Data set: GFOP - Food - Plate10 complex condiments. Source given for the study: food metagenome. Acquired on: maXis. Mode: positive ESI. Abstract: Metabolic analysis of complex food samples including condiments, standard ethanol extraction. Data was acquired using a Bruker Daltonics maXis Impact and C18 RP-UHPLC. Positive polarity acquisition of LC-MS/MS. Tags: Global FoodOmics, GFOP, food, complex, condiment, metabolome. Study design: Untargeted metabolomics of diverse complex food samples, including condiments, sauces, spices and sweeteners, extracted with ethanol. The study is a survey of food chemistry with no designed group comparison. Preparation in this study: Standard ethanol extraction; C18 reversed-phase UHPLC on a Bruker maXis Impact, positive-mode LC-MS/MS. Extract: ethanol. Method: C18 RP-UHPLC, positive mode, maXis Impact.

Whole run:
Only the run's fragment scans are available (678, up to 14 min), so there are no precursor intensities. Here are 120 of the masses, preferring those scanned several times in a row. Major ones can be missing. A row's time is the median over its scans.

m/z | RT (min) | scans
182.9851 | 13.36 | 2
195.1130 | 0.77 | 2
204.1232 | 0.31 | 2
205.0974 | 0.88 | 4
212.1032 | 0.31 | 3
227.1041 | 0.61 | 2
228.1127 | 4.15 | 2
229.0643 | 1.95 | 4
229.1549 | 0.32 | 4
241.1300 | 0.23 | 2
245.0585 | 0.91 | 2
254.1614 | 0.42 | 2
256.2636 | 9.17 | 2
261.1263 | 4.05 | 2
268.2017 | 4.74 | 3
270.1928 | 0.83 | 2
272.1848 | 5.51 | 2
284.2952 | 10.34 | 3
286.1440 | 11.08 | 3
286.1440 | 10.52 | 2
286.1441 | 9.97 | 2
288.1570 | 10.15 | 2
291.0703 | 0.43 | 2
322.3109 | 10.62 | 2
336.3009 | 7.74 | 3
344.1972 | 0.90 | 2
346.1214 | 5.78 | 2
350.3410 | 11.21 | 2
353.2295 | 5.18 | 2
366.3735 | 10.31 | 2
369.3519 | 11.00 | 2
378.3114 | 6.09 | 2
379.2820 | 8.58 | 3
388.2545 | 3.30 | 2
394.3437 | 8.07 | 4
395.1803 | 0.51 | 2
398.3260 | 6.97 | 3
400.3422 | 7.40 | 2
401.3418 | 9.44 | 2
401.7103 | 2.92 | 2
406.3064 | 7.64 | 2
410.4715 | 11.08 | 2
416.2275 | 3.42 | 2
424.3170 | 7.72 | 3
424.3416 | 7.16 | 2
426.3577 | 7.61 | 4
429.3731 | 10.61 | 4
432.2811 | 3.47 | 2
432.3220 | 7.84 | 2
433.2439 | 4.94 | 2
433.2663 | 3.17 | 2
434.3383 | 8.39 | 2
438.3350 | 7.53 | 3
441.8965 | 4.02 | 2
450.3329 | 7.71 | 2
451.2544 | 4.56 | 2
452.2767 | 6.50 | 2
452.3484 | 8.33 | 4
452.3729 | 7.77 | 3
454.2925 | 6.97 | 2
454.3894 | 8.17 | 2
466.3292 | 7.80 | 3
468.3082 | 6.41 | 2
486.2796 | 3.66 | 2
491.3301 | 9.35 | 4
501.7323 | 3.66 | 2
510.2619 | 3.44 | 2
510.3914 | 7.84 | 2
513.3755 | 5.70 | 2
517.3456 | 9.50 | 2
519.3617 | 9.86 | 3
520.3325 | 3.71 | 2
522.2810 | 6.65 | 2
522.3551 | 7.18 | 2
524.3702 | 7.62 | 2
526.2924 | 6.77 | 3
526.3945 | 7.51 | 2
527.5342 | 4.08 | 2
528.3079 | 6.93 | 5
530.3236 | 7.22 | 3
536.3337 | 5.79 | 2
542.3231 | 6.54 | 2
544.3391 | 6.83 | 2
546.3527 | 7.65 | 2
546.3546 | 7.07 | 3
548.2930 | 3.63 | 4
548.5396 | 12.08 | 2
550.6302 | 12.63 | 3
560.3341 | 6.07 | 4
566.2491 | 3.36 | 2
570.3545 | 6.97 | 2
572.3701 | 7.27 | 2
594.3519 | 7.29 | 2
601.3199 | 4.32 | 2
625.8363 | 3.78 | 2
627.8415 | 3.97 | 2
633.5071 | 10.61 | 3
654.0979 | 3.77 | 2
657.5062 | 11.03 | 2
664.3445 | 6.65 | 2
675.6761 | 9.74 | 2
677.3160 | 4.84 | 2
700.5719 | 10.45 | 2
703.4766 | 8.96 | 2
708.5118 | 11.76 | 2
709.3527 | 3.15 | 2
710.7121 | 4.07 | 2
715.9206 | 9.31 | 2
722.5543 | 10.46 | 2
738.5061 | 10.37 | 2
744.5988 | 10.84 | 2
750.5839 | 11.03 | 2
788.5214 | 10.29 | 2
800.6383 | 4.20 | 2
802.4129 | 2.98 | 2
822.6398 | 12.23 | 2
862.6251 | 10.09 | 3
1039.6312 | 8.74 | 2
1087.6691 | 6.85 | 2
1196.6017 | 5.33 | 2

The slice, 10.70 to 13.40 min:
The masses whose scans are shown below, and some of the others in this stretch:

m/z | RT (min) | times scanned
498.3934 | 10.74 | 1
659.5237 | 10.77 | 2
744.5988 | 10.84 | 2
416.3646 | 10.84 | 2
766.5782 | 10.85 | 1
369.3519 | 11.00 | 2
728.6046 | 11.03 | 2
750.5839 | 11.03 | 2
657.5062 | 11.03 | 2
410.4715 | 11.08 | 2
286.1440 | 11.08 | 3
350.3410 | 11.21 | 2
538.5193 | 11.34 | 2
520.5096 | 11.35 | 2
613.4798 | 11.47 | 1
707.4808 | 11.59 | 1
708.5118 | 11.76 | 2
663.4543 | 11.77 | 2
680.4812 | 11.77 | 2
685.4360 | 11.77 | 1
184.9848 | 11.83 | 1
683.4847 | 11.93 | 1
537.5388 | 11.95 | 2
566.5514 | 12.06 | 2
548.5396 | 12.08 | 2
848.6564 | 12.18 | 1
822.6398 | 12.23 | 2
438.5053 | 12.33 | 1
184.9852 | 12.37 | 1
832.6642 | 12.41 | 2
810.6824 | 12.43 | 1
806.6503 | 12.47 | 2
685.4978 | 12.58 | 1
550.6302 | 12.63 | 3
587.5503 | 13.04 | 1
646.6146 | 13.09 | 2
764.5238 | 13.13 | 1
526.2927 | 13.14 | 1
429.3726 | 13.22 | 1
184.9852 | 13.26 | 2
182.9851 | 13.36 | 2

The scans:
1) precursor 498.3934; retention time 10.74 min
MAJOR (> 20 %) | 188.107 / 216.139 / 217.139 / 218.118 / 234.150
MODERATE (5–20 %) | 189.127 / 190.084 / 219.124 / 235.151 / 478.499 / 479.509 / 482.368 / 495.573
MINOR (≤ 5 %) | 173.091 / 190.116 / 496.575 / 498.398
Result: Best ion formula, uncertain: C32H52NO3+.
Peak formulas, by exact mass:
188.107 = C12H14NO+
189.127 = C13H17O+
216.139 = C14H18NO+
218.118 = C13H16NO2+
234.150 = C14H20NO2+
498.398 = C32H52NO3+ precursor

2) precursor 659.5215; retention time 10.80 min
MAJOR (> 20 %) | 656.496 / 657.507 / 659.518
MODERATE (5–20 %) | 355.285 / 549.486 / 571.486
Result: Best ion formula, uncertain: C39H72NaO6+.

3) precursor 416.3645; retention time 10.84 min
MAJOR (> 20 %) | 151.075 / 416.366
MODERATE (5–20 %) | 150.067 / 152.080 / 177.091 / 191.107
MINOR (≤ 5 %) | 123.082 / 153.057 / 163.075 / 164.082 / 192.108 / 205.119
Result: Formula candidates: C24H51NO2P+ 0.12.

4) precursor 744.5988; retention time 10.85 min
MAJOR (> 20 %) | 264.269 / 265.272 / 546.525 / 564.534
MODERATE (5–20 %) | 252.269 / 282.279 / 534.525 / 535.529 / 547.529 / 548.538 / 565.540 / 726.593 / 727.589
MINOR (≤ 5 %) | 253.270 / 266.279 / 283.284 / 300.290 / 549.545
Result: A weak lead: HexCer 36:1;O3, C42H81NO9, [M+H]+.
Peak formulas, by exact mass:
252.269 = C17H34N+
264.269 = C18H34N+
282.279 = C18H36NO+
534.525 = C35H68NO2+
546.525 = C36H68NO2+ (C6H14O7 lost)
548.538 = C36H70NO2+ (C6H12O7 lost)
564.534 = C36H70NO3+ (C6H12O6 lost)

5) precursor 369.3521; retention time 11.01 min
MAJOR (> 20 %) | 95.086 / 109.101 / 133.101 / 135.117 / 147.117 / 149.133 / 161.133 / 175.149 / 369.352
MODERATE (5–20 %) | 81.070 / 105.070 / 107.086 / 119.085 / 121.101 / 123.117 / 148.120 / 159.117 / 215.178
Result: The ion is C27H45+.
Peak formulas, by exact mass:
81.070 = C6H9+
95.086 = C7H11+
105.070 = C8H9+
107.086 = C8H11+
109.101 = C8H13+
119.085 = C9H11+
121.101 = C9H13+
123.117 = C9H15+
133.101 = C10H13+
135.117 = C10H15+
147.117 = C11H15+
149.133 = C11H17+
159.117 = C12H15+
161.133 = C12H17+
175.149 = C13H19+ (C14H26 lost)
215.178 = C16H23+ (C11H22 lost)
369.352 = C27H45+ precursor

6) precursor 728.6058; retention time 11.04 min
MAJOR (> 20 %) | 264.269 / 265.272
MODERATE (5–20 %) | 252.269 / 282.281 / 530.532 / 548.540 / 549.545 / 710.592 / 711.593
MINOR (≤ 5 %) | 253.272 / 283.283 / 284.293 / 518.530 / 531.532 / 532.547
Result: Lipid: HexCer 18:1;O2/18:0 (C42H81NO8, [M+H]+).
Peak formulas, by exact mass:
252.269 = C17H34N+
264.269 = C18H34N+
282.281 = C18H36NO+
530.532 = C36H68NO+ (C6H14O7 lost)
548.540 = C36H70NO2+ (C6H12O6 lost)
710.592 = C42H80NO7+ (H2O lost)

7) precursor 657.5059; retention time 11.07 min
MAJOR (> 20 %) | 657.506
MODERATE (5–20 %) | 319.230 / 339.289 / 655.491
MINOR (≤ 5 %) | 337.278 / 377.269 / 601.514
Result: Best ion formula, uncertain: C39H70NaO6+. This scan alone may not settle the call.

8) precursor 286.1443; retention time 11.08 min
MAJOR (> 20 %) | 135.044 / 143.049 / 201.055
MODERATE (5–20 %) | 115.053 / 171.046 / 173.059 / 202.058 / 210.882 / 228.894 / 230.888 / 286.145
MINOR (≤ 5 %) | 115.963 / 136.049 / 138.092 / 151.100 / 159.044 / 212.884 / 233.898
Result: The ion is C17H20NO3+. This scan alone may not settle the call.
Peak formulas, by exact mass:
115.053 = C9H7+ (C8H13NO3 lost)
135.044 = C8H7O2+ (C9H13NO lost)
143.049 = C10H7O+ (C7H13NO2 lost)
173.059 = C11H9O2+ (C6H11NO lost)
201.055 = C12H9O3+ (C5H11N lost)
286.145 = C17H20NO3+ precursor

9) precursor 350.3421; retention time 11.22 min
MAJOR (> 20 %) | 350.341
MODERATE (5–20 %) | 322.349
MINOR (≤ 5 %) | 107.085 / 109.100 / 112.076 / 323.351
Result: By mass alone: 112.076 C6H10NO+, 107.085 C8H11+.

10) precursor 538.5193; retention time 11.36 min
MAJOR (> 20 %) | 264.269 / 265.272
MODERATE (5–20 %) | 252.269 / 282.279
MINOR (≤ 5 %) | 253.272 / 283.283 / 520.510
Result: Level 3: Cer 18:1;O2/16:0 | C34H67NO3 | [M+H]+.
Peak formulas, by exact mass:
252.269 = C17H34N+
264.269 = C18H34N+
282.279 = C18H36NO+

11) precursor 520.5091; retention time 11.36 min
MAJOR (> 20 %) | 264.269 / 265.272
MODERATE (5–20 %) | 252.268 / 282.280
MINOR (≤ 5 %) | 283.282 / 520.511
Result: Comes out with scan 10, and the two masses fit one molecule, C34H67NO3, as [M+H]+ there and [M+H-H2O]+ here. Level 3: Cer 18:1;O2/16:0 | C34H67NO3 | [M+H-H2O]+.
Peak formulas, by exact mass:
252.268 = C17H34N+
264.269 = C18H34N+
282.280 = C18H36NO+
520.511 = C34H66NO2+ precursor

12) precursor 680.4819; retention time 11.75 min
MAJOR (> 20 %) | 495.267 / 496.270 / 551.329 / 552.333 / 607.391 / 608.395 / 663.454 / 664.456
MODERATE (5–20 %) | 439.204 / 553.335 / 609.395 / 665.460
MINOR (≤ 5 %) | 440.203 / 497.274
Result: [M+NH4]+ of C42H63O4P, probably Tris(2,4-di-tert-butylphenyl)phosphate, CC(C)(C)c1ccc(OP(=O)(Oc2ccc(C(C)(C)C)cc2C(C)(C)C)Oc2ccc(C(C)(C)C)cc2C(C)(C)C)c(C(C)(C)C)c1. Class: Organic phosphoric acids and derivatives.
Structure candidates for C42H63O4P [M+NH4]+, most likely first:
Tris(2,4-di-tert-butylphenyl)phosphate, CC(C)(C)c1ccc(OP(=O)(Oc2ccc(C(C)(C)C)cc2C(C)(C)C)Oc2ccc(C(C)(C)C)cc2C(C)(C)C)c(C(C)(C)C)c1 80%
not listed 20%
Peak formulas, by exact mass:
439.204 = C26H32O4P+
495.267 = C30H40O4P+ (C12H27N lost)
551.329 = C34H48O4P+ (C8H19N lost)
607.391 = C38H56O4P+ (C4H11N lost)
663.454 = C42H64O4P+ (NH3 lost)

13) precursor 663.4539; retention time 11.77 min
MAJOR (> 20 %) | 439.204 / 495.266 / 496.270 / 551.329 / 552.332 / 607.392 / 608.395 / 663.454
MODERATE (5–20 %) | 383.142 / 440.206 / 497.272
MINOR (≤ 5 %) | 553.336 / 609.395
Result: Appears at about the same time as scan 12, and the two masses fit one molecule, C42H63O4P, as [M+NH4]+ there and [M+H]+ here. Putatively Tris(2,4-di-tert-butylphenyl)phosphate (C42H63O4P, [M+H]+): CC(C)(C)c1ccc(OP(=O)(Oc2ccc(C(C)(C)C)cc2C(C)(C)C)Oc2ccc(C(C)(C)C)cc2C(C)(C)C)c(C(C)(C)C)c1.
Peak formulas, by exact mass:
383.142 = C22H24O4P+
439.204 = C26H32O4P+
495.266 = C30H40O4P+ (C12H24 lost)
551.329 = C34H48O4P+ (C8H16 lost)
607.392 = C38H56O4P+ (C4H8 lost)
663.454 = C42H64O4P+ precursor

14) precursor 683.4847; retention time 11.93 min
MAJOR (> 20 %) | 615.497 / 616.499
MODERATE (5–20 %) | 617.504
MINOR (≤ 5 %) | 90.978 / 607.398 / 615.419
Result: Formula candidates: C39H72O5PS+ 0.08.

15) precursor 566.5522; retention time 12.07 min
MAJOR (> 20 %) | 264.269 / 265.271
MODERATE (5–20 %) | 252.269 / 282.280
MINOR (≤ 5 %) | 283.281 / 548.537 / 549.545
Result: Cer 18:1;O2/18:0, C36H71NO3, [M+H]+; ceramide by its class-specific fragments.
Peak formulas, by exact mass:
252.269 = C17H34N+
264.269 = C18H34N+
282.280 = C18H36NO+
548.537 = C36H70NO2+ (H2O lost)

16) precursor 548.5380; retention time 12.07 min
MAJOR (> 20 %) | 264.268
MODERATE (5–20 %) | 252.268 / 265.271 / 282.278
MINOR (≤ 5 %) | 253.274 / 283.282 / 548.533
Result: Elutes with scan 15, and the two masses fit one molecule, C36H71NO3, as [M+H]+ there and [M+H-H2O]+ here. ceramide; Cer 18:1;O2/18:0; C36H71NO3; [M+H-H2O]+.
Peak formulas, by exact mass:
252.268 = C17H34N+
264.268 = C18H34N+
282.278 = C18H36NO+

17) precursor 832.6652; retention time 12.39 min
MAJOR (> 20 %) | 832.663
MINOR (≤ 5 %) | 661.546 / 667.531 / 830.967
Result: The ion is C48H91NNaO8+. Another ion of the same compound would help confirm this.

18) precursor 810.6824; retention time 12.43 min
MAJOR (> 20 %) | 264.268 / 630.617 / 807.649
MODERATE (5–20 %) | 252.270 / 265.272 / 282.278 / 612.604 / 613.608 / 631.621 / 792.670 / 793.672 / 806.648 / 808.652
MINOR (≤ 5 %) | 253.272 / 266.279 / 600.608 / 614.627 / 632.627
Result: Fragments are those of a hexosylceramide. Mass fits HexCer 18:1;O2/24:1, C48H91NO8, as [M+H]+.
Peak formulas, by exact mass:
252.270 = C17H34N+
264.268 = C18H34N+
282.278 = C18H36NO+
630.617 = C42H80NO2+ (C6H12O6 lost)
631.621 = C46H79+
792.670 = C48H90NO7+ (H2O lost)

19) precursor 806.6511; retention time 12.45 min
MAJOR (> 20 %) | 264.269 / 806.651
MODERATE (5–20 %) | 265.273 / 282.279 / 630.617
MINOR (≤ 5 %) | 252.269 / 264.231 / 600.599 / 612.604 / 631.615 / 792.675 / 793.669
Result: The ion is C48H88NO8+. Class: Sphingolipids.
Structure candidates for C48H89NO9 [M+H-H2O]+, most likely first:
CCCCCCCCC=CCCCCCCCCCCCCCC(=O)NC(COC1OC(C(=O)O)C(O)C(O)C1O)C(O)C=CCCCCCCCCCCCCC (in silico) 10%
not listed 90%
Peak formulas, by exact mass:
252.269 = C17H34N+
264.269 = C18H34N+
282.279 = C18H36NO+
630.617 = C42H80NO2+ (C6H8O6 lost)
631.615 = C46H79+
806.651 = C48H88NO8+ precursor

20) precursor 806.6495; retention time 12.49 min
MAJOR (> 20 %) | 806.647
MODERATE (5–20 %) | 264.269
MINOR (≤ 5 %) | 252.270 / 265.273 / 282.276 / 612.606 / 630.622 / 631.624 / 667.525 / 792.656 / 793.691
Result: Best ion formula, uncertain: C48H88NO8+. This spectrum alone may not be enough to confirm it.
Peak formulas, by exact mass:
252.270 = C17H34N+
264.269 = C18H34N+
612.606 = C42H78NO+ (C6H10O7 lost)
806.647 = C48H88NO8+ precursor

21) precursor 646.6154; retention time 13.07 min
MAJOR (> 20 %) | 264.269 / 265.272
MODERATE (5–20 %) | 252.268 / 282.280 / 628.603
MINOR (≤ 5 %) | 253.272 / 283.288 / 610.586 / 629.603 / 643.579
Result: ceramide; Cer 18:1;O2/24:2; C42H79NO3; [M+H]+.
Peak formulas, by exact mass:
252.268 = C17H34N+
264.269 = C18H34N+
282.280 = C18H36NO+
628.603 = C42H78NO2+ (H2O lost)

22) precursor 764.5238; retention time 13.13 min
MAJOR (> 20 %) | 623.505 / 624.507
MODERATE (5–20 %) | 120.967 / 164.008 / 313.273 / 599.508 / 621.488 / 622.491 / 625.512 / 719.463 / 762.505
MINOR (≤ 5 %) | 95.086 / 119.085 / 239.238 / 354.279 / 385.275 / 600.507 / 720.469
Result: Fragments are those of a phosphatidylethanolamine. Mass fits PE 38:6, C43H74NO8P, as [M+H]+.
Peak formulas, by exact mass:
119.085 = C9H11+
239.238 = C16H31O+
313.273 = C19H37O3+
623.505 = C41H67O4+ (C2H8NO4P lost)
719.463 = C41H68O8P+ (C2H7N lost)

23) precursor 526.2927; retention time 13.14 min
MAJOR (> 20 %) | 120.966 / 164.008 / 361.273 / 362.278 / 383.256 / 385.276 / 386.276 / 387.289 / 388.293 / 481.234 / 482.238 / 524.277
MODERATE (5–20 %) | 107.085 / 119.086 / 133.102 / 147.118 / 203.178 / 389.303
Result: The ion is C27H45NO7P+.
Peak formulas, by exact mass:
107.085 = C8H11+
119.086 = C9H11+
133.102 = C10H13+
147.118 = C11H15+
203.178 = C15H23+
361.273 = C23H37O3+ (C4H8NO4P lost)
385.276 = C25H37O3+ (C2H8NO4P lost)
387.289 = C25H39O3+ (C2H6NO4P lost)
389.303 = C25H41O3+ (C2H4NO4P lost)
481.234 = C25H38O7P+ (C2H7N lost)

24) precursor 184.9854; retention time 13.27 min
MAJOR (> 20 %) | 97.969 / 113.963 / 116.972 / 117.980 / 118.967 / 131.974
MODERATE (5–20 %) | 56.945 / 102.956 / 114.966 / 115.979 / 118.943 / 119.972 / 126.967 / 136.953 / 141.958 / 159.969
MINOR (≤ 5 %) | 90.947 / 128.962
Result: Likely inorganic or metal-containing ion. This scan alone may not settle the call.

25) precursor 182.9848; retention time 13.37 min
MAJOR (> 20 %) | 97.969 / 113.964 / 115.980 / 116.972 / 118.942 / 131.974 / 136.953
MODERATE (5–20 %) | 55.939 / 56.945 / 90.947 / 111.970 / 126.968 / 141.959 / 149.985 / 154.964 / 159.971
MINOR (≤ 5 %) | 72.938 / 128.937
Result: Likely inorganic or metal-containing ion.

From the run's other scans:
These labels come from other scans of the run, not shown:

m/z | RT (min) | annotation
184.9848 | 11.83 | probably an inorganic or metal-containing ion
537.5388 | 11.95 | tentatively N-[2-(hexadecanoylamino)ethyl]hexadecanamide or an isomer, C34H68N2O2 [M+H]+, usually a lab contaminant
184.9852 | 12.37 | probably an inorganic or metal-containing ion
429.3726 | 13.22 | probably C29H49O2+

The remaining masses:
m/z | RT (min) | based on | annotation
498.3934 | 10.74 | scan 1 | tentatively C32H52NO3+
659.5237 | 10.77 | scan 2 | tentatively C39H72NaO6+
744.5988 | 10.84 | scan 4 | tentatively HexCer 36:1;O3, C42H81NO9 [M+H]+
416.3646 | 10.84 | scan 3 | not assigned
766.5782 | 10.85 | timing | probably [M+Na]+ of the molecule that gives 744.5988 (tentatively HexCer 36:1;O3)
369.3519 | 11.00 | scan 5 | C27H45+
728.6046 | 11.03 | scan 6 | HexCer 18:1;O2/18:0, C42H81NO8 [M+H]+
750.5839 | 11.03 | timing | probably [M+Na]+ of the molecule that gives 728.6046 (HexCer 18:1;O2/18:0)
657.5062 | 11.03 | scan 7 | tentatively C39H70NaO6+
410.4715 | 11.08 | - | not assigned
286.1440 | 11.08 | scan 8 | probably C17H20NO3+
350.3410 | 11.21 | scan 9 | not assigned
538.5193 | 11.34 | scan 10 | Cer 18:1;O2/16:0, C34H67NO3 [M+H]+
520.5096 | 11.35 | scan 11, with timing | probably [M+H-H2O]+ of the molecule that gives 538.5193 (Cer 18:1;O2/16:0)
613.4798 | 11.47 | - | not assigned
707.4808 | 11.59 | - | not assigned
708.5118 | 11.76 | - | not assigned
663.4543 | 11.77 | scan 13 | putatively Tris(2,4-di-tert-butylphenyl)phosphate, C42H63O4P [M+H]+, usually a lab contaminant
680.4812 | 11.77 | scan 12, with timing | probably [M+NH4]+ of the molecule that gives 663.4543 (putatively Tris(2,4-di-tert-butylphenyl)phosphate), usually a lab contaminant
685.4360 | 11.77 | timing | probably [M+Na]+ of the molecule that gives 663.4543 (putatively Tris(2,4-di-tert-butylphenyl)phosphate), usually a lab contaminant
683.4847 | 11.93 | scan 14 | not assigned
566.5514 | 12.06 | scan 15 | Cer 18:1;O2/18:0, C36H71NO3 [M+H]+
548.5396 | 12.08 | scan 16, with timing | probably [M+H-H2O]+ of the molecule that gives 566.5514 (Cer 18:1;O2/18:0)
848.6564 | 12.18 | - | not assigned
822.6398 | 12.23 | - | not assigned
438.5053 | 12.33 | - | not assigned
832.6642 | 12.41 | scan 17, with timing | probably [M+Na]+ of the molecule that gives 810.6824 (HexCer 18:1;O2/24:1)
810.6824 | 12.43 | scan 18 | HexCer 18:1;O2/24:1, C48H91NO8 [M+H]+
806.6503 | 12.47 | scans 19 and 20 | C48H88NO8+
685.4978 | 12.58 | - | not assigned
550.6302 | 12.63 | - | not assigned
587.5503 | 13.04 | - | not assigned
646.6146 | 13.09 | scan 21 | Cer 18:1;O2/24:2, C42H79NO3 [M+H]+
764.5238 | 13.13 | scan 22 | PE 38:6, C43H74NO8P [M+H]+
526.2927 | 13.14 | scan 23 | C27H45NO7P+
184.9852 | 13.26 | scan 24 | probably an inorganic or metal-containing ion
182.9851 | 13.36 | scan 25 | probably an inorganic or metal-containing ion

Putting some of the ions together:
- At 10.84 min, 2 masses probably come from one molecule, tentatively HexCer 36:1;O3 (C42H81NO9): 744.5988 [M+H]+ and 766.5782 [M+Na]+.
- At 11.03 min, 2 masses probably come from one molecule, HexCer 18:1;O2/18:0 (C42H81NO8): 728.6046 [M+H]+ and 750.5839 [M+Na]+.
- At 11.34 min, 2 masses probably come from one molecule, Cer 18:1;O2/16:0 (C34H67NO3): 538.5193 [M+H]+ and 520.5096 [M+H-H2O]+.
- At 11.77 min, 3 masses probably come from one molecule, putatively Tris(2,4-di-tert-butylphenyl)phosphate (C42H63O4P), usually a lab contaminant: 663.4543 [M+H]+, 685.4360 [M+Na]+ and 680.4812 [M+NH4]+.
- At 12.06 min, 2 masses probably come from one molecule, Cer 18:1;O2/18:0 (C36H71NO3): 566.5514 [M+H]+ and 548.5396 [M+H-H2O]+.
- At 12.43 min, 2 masses probably come from one molecule, HexCer 18:1;O2/24:1 (C48H91NO8): 810.6824 [M+H]+ and 832.6642 [M+Na]+.